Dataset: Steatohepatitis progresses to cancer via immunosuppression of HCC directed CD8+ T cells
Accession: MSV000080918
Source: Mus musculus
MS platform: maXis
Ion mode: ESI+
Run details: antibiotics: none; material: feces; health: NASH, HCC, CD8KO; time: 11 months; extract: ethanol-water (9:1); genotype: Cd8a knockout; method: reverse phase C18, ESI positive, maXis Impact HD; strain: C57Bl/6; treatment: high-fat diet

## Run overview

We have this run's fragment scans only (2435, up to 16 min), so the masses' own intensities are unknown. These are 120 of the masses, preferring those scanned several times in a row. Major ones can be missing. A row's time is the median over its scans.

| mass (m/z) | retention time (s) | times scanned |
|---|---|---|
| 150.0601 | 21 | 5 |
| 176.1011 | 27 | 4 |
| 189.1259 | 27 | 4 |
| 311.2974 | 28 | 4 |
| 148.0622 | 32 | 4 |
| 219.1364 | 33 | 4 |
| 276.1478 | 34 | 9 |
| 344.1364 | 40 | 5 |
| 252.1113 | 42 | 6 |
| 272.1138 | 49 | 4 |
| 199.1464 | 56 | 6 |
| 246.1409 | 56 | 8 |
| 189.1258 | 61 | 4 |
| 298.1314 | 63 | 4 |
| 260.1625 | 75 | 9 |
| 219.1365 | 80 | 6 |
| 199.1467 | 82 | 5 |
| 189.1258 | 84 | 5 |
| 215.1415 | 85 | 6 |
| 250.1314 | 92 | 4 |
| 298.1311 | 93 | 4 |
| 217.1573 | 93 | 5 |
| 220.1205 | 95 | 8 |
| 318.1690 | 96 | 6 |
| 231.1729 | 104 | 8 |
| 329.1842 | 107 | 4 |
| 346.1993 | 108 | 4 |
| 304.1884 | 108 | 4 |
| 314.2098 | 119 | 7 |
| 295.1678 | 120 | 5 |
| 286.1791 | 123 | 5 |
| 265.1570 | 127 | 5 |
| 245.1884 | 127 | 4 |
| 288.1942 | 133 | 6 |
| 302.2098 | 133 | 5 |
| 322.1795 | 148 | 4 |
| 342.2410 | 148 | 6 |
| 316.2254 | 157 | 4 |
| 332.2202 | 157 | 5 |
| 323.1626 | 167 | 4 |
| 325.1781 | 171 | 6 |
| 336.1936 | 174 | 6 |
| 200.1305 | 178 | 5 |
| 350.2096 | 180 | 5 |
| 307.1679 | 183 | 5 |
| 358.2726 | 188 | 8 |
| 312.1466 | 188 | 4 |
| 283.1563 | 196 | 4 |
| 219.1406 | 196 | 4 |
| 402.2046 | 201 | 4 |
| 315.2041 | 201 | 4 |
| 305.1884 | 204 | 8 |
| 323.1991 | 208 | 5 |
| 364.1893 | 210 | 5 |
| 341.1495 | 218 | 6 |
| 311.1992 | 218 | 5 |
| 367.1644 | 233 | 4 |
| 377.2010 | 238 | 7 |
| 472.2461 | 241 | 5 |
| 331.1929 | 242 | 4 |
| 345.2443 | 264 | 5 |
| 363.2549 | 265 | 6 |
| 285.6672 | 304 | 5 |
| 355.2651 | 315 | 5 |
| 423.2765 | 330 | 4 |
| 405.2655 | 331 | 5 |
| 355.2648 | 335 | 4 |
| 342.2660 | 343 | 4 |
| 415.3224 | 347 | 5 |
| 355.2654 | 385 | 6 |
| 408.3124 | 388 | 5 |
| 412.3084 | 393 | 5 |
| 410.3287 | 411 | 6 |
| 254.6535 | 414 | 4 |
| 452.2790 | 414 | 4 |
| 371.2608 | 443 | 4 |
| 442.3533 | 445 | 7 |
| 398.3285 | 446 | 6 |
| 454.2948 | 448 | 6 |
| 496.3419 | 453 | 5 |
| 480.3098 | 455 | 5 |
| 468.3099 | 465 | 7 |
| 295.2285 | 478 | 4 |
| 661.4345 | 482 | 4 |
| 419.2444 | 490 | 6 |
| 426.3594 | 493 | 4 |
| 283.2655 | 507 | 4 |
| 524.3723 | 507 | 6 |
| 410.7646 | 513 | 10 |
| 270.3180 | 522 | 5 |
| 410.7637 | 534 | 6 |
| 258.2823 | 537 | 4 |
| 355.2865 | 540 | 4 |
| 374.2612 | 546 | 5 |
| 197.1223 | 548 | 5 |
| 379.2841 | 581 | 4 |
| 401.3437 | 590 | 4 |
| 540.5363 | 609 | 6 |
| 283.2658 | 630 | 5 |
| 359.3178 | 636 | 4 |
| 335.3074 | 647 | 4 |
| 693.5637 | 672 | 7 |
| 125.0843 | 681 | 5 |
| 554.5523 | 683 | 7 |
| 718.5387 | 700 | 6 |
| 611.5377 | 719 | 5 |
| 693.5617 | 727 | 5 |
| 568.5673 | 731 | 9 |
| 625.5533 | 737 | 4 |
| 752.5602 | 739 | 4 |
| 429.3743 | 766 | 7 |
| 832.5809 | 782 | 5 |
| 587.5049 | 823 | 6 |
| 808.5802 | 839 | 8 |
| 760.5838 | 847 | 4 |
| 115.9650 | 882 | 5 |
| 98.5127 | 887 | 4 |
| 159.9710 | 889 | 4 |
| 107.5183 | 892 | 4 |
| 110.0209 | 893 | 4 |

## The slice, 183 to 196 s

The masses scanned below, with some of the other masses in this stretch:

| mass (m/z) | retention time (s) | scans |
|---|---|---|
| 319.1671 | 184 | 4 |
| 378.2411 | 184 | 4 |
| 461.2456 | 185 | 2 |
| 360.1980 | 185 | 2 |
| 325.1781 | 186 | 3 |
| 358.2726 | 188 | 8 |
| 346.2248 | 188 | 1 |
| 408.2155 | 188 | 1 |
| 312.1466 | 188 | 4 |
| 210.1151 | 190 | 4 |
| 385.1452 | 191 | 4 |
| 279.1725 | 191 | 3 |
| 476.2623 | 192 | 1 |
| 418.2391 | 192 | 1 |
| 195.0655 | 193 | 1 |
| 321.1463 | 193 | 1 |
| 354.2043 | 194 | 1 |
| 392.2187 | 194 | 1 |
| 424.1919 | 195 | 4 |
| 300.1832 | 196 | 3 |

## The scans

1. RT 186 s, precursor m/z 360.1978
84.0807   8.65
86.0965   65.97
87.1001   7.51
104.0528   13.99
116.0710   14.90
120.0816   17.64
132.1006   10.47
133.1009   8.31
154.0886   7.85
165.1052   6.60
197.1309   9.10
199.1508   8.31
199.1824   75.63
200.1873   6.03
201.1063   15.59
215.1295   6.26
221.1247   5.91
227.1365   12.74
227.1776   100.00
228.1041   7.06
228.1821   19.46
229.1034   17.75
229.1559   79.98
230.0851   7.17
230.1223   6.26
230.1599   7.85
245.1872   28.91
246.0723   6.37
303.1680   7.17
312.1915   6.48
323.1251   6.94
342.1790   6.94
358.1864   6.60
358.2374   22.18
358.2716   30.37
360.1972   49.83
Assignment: Fragments: 229.1559 C11H21N2O3+, 227.1776 C12H23N2O2+, 199.1824 C11H23N2O+, 86.0965 C5H12N+. C16H30N3O4S+; most likely C16H29N3O4S as [M+H]+. No structure assigned.
Possible structures for C16H29N3O4S [M+H]+ (probability):
- 0.15 Met-Pro-Ile, CCC(C)C(NC(=O)C1CCCN1C(=O)C(N)CCSC)C(=O)O
- 0.05 Met-Pro-Leu, CSCCC(N)C(=O)N1CCCC1C(=O)NC(CC(C)C)C(=O)O
- 0.80 other

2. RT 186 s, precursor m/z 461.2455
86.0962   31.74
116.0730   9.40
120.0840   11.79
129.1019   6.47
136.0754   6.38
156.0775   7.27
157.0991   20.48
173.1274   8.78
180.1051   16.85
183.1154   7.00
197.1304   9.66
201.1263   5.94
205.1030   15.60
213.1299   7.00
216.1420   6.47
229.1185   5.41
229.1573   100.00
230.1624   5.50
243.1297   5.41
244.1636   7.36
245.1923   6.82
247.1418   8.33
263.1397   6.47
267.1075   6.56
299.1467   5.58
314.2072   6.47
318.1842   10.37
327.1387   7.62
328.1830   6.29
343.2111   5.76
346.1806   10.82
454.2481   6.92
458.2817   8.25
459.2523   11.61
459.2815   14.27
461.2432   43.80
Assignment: C20H37N4O6S+; most likely C20H36N4O6S as [M+H]+. No structure assigned. Class: Carboxylic acids and derivatives. This scan alone may not settle the call.
Possible structures for C20H36N4O6S [M+H]+ (probability):
- 0.10 CCC(C)C(NC(=O)C1CCCN1C(=O)C(CCSC)NC(=O)C(N)C(C)O)C(=O)O (in silico)
- 0.05 CSCCC(NC(=O)C(N)C(C)O)C(=O)N1CCCC1C(=O)NC(CC(C)C)C(=O)O (in silico)
- 0.85 other

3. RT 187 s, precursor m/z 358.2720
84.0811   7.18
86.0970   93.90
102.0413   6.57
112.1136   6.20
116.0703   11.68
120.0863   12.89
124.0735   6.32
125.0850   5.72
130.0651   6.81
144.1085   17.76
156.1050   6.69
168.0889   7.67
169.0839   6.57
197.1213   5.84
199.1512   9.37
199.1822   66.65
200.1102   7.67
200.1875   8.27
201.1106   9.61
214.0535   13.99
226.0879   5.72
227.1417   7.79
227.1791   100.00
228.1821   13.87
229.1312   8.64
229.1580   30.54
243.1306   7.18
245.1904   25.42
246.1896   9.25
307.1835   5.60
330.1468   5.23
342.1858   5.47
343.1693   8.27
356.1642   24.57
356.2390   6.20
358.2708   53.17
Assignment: C18H36N3O4+; most likely C18H35N3O4 as [M+H]+. No structure assigned. This scan alone may not settle the call.

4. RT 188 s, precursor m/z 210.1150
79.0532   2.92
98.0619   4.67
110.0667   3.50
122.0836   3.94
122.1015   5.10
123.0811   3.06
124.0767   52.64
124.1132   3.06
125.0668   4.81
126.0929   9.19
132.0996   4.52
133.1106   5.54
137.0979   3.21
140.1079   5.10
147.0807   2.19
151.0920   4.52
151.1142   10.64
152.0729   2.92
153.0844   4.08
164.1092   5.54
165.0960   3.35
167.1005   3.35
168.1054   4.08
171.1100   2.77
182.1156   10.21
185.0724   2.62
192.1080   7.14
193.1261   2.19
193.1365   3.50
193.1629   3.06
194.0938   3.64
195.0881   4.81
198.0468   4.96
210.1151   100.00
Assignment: Losses from the precursor: CH2O2 to 164.1092. C11H16NO3+; most likely C11H15NO3 as [M+H]+. No structure assigned. This scan alone may not settle the call.
Possible structures for C11H15NO3 [M+H]+ (probability):
- 0.21 p-Lactophenetide, CCOc1ccc(NC(=O)C(C)O)cc1
- 0.03 CC12C(=O)C(N)C(=O)C1(C)C1CCC2O1
- 0.03 CN1C(=O)C2(C)C3CCC(O3)C2(C)C1=O
- 0.73 other

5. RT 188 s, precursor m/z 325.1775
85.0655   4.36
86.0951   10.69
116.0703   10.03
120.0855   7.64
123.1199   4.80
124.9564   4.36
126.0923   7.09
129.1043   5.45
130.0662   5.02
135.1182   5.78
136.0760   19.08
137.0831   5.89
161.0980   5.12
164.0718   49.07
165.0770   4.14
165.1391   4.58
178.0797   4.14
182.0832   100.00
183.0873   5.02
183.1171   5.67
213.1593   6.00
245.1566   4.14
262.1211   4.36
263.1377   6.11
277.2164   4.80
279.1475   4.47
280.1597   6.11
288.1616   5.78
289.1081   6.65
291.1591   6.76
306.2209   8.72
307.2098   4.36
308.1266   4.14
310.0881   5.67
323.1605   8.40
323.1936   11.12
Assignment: Ion formula probably C16H25N2O5+. This ion alone may not settle the call.

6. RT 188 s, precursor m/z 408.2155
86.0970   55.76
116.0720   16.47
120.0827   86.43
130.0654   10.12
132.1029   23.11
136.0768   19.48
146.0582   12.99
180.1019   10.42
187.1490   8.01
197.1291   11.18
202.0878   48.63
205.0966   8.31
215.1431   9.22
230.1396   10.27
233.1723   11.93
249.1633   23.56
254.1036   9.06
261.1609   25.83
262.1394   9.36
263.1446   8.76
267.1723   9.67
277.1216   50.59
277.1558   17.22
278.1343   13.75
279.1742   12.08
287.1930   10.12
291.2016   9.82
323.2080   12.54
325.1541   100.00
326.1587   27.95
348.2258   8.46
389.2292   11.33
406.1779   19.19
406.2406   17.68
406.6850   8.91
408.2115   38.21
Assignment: Losses from the precursor: C5H7NO3 to 279.1742. The ion is C20H30N3O6+. This scan alone may not settle the call.
Possible structures for C20H29N3O6 [M+H]+ (probability):
- 0.05 Glu-Phe-Leu, CC(C)CC(NC(=O)C(Cc1ccccc1)NC(=O)C(N)CCC(=O)O)C(=O)O
- 0.05 Phe-Glu-Ile, CCC(C)C(NC(=O)C(CCC(=O)O)NC(=O)C(N)Cc1ccccc1)C(=O)O
- 0.03 Glu-Phe-Ile, CCC(C)C(NC(=O)C(Cc1ccccc1)NC(=O)C(N)CCC(=O)O)C(=O)O
- 0.87 other

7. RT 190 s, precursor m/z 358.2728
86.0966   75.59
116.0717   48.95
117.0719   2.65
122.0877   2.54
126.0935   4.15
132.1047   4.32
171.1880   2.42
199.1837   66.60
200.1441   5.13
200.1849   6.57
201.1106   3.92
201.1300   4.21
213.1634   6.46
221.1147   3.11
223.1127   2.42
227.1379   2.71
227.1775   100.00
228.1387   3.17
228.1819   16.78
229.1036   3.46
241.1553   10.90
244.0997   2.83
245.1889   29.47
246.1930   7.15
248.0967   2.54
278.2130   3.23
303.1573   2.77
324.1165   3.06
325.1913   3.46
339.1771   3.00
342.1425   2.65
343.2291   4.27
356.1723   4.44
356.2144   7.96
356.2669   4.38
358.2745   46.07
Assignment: Tentatively Leu-Leu-Ile, CCC(C)C(NC(=O)C(CC(C)C)NC(=O)C(N)CC(C)C)C(=O)O or a related isomer (C18H35N3O4, [M+H]+).

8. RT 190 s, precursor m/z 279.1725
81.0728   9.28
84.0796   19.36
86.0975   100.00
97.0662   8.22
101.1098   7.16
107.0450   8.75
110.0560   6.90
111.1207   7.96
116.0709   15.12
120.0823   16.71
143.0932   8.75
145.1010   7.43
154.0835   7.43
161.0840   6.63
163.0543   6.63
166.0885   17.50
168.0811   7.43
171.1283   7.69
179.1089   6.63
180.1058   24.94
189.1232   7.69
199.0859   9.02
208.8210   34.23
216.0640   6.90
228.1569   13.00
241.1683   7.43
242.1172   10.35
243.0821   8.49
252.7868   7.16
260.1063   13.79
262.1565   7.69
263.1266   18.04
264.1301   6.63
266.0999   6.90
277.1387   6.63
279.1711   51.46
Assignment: C15H23N2O3+; most likely C15H22N2O3 as [M+H]+. No structure assigned. Class: Carboxylic acids and derivatives.
Possible structures for C15H22N2O3 [M+H]+ (probability):
- 0.34 H-Ile-Phe, CCC(C)C(N)C(=O)NC(Cc1ccccc1)C(=O)O
- 0.05 H-Leu-Phe-OH, CC(C)CC(N)C(=O)NC(Cc1ccccc1)C(=O)O
- 0.61 other

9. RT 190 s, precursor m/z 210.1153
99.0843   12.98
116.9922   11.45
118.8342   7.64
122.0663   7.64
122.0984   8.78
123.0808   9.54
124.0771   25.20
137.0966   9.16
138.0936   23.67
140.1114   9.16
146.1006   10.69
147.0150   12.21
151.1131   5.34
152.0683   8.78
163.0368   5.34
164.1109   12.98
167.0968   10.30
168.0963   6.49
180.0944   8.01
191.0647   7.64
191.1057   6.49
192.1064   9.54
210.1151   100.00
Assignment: Losses from the precursor: H2O to 192.1064, CH2O2 to 164.1109, CH2O2 + H2O to 146.1006. Ion formula probably C11H16NO3+. This scan alone may not settle the call.

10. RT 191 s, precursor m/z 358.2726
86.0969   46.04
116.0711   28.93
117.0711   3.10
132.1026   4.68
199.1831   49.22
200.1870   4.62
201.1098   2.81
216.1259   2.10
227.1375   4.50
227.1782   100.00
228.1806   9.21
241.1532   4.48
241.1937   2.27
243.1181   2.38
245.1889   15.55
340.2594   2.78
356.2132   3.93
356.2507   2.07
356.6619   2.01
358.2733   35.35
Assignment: C18H36N3O4+; most likely C18H35N3O4 as [M+H]+. No structure assigned.
Possible structures for C18H35N3O4 [M+H]+ (probability):
- 0.14 Leu-leu-leu, CC(C)CC(N)C(=O)NC(CC(C)C)C(=O)NC(CC(C)C)C(=O)O
- 0.04 Ile-Ile-Ile, CCC(C)C(N)C(=O)NC(C(=O)NC(C(=O)O)C(C)CC)C(C)CC
- 0.03 Ile-Leu-Leu, CCC(C)C(N)C(=O)NC(CC(C)C)C(=O)NC(CC(C)C)C(=O)O
- 0.03 Leu-Ile-Leu, CCC(C)C(NC(=O)C(N)CC(C)C)C(=O)NC(CC(C)C)C(=O)O
- 0.76 other

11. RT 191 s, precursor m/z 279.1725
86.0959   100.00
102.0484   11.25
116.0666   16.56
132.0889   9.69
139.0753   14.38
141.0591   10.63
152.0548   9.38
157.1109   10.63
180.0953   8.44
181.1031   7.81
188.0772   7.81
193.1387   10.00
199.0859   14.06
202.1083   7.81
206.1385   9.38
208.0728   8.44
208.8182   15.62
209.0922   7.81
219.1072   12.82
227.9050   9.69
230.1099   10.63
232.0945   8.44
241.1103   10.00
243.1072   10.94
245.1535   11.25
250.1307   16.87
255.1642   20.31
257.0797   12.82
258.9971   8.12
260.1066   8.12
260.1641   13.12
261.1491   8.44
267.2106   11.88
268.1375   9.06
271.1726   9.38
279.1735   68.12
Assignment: C15H23N2O3+; most likely C15H22N2O3 as [M+H]+. No structure assigned. This scan alone may not settle the call.

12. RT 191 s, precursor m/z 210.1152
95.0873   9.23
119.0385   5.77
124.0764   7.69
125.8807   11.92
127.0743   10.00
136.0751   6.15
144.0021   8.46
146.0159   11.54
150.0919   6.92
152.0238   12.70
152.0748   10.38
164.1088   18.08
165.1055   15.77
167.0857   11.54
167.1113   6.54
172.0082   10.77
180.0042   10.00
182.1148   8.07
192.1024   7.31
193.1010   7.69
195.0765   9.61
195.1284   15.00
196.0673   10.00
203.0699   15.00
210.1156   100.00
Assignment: Losses from the precursor: HNCO to 167.1113, CH2O2 to 164.1088. The ion is C11H16NO3+. This scan alone may not settle the call.

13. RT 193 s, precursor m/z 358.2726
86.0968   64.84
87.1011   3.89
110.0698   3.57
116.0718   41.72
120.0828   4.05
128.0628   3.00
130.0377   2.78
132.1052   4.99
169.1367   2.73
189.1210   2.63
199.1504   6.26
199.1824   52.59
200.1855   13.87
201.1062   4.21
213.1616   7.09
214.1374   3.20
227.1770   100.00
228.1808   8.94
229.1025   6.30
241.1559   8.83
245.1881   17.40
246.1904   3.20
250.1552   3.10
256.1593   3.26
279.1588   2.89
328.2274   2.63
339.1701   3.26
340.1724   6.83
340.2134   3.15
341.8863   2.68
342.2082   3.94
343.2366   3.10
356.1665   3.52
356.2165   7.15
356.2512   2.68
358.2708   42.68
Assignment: C18H36N3O4+; most likely C18H35N3O4 as [M+H]+. No structure assigned.
Possible structures for C18H35N3O4 [M+H]+ (probability):
- 0.14 Leu-leu-leu, CC(C)CC(N)C(=O)NC(CC(C)C)C(=O)NC(CC(C)C)C(=O)O
- 0.04 Ile-Ile-Ile, CCC(C)C(N)C(=O)NC(C(=O)NC(C(=O)O)C(C)CC)C(C)CC
- 0.03 Ile-Leu-Leu, CCC(C)C(N)C(=O)NC(CC(C)C)C(=O)NC(CC(C)C)C(=O)O
- 0.03 Leu-Ile-Leu, CCC(C)C(NC(=O)C(N)CC(C)C)C(=O)NC(CC(C)C)C(=O)O
- 0.76 other

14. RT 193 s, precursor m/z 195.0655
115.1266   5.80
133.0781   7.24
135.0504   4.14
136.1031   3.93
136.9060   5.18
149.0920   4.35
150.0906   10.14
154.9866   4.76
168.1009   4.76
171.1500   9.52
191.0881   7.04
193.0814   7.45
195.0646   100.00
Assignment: Ion formula probably C8H12NaO4+. This scan alone may not settle the call.

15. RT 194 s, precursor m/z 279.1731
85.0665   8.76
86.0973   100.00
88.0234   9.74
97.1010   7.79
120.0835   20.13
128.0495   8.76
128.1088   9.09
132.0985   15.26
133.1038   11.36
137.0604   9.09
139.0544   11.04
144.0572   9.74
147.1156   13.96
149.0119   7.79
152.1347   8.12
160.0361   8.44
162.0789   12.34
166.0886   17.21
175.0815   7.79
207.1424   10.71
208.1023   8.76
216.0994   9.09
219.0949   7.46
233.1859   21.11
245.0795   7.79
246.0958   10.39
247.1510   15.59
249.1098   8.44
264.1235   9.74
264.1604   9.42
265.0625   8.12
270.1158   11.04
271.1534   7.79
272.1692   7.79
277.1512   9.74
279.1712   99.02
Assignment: C15H23N2O3+; most likely C15H22N2O3 as [M+H]+. No structure assigned. Class: Carboxylic acids and derivatives. This scan alone may not settle the call.
Possible structures for C15H22N2O3 [M+H]+ (probability):
- 0.16 H-Leu-Phe-OH, CC(C)CC(N)C(=O)NC(Cc1ccccc1)C(=O)O
- 0.10 H-Ile-Phe, CCC(C)C(N)C(=O)NC(Cc1ccccc1)C(=O)O
- 0.74 other

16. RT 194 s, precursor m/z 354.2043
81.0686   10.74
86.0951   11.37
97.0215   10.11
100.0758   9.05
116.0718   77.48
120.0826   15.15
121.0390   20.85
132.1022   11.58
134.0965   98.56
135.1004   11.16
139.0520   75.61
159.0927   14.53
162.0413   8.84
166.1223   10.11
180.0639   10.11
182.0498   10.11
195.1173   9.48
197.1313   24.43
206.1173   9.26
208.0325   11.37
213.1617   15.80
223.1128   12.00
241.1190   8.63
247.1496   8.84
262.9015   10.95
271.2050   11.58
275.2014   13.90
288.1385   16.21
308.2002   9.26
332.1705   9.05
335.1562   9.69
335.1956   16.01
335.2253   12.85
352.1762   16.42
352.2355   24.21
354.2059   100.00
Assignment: C17H28N3O5+; most likely C17H27N3O5 as [M+H]+. No structure assigned. Class: Carboxylic acids and derivatives. This scan alone may not settle the call.
Possible structures for C17H27N3O5 [M+H]+ (probability):
- 0.10 CCC(C)C(NC(=O)C1CCCN1C=O)C(=O)N1CCCC1C(=O)O (in silico)
- 0.05 CC(C)CC(NC(=O)C1CCCN1C=O)C(=O)N1CCCC1C(=O)O (in silico)
- 0.85 other

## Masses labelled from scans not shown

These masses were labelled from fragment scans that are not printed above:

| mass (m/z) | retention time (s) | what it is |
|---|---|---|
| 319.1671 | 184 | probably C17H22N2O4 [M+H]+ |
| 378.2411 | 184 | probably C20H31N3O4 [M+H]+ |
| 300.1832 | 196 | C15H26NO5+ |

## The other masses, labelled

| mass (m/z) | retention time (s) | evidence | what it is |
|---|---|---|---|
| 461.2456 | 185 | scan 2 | probably C20H36N4O6S [M+H]+ |
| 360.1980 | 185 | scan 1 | probably C16H29N3O4S [M+H]+ |
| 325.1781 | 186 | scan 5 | tentatively C16H25N2O5+ |
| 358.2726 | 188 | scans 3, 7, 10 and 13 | tentatively Leu-Leu-Ile or an isomer, C18H35N3O4 [M+H]+ |
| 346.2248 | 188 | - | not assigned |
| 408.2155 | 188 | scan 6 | probably C20H30N3O6+ |
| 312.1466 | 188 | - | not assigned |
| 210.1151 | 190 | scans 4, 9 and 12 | probably C11H15NO3 [M+H]+ |
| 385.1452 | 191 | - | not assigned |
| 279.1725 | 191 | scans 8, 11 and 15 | probably C15H22N2O3 [M+H]+ |
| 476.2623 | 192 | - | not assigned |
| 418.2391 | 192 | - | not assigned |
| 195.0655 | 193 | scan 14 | tentatively C8H12NaO4+ |
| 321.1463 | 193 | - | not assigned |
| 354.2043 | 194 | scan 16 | probably C17H27N3O5 [M+H]+ |
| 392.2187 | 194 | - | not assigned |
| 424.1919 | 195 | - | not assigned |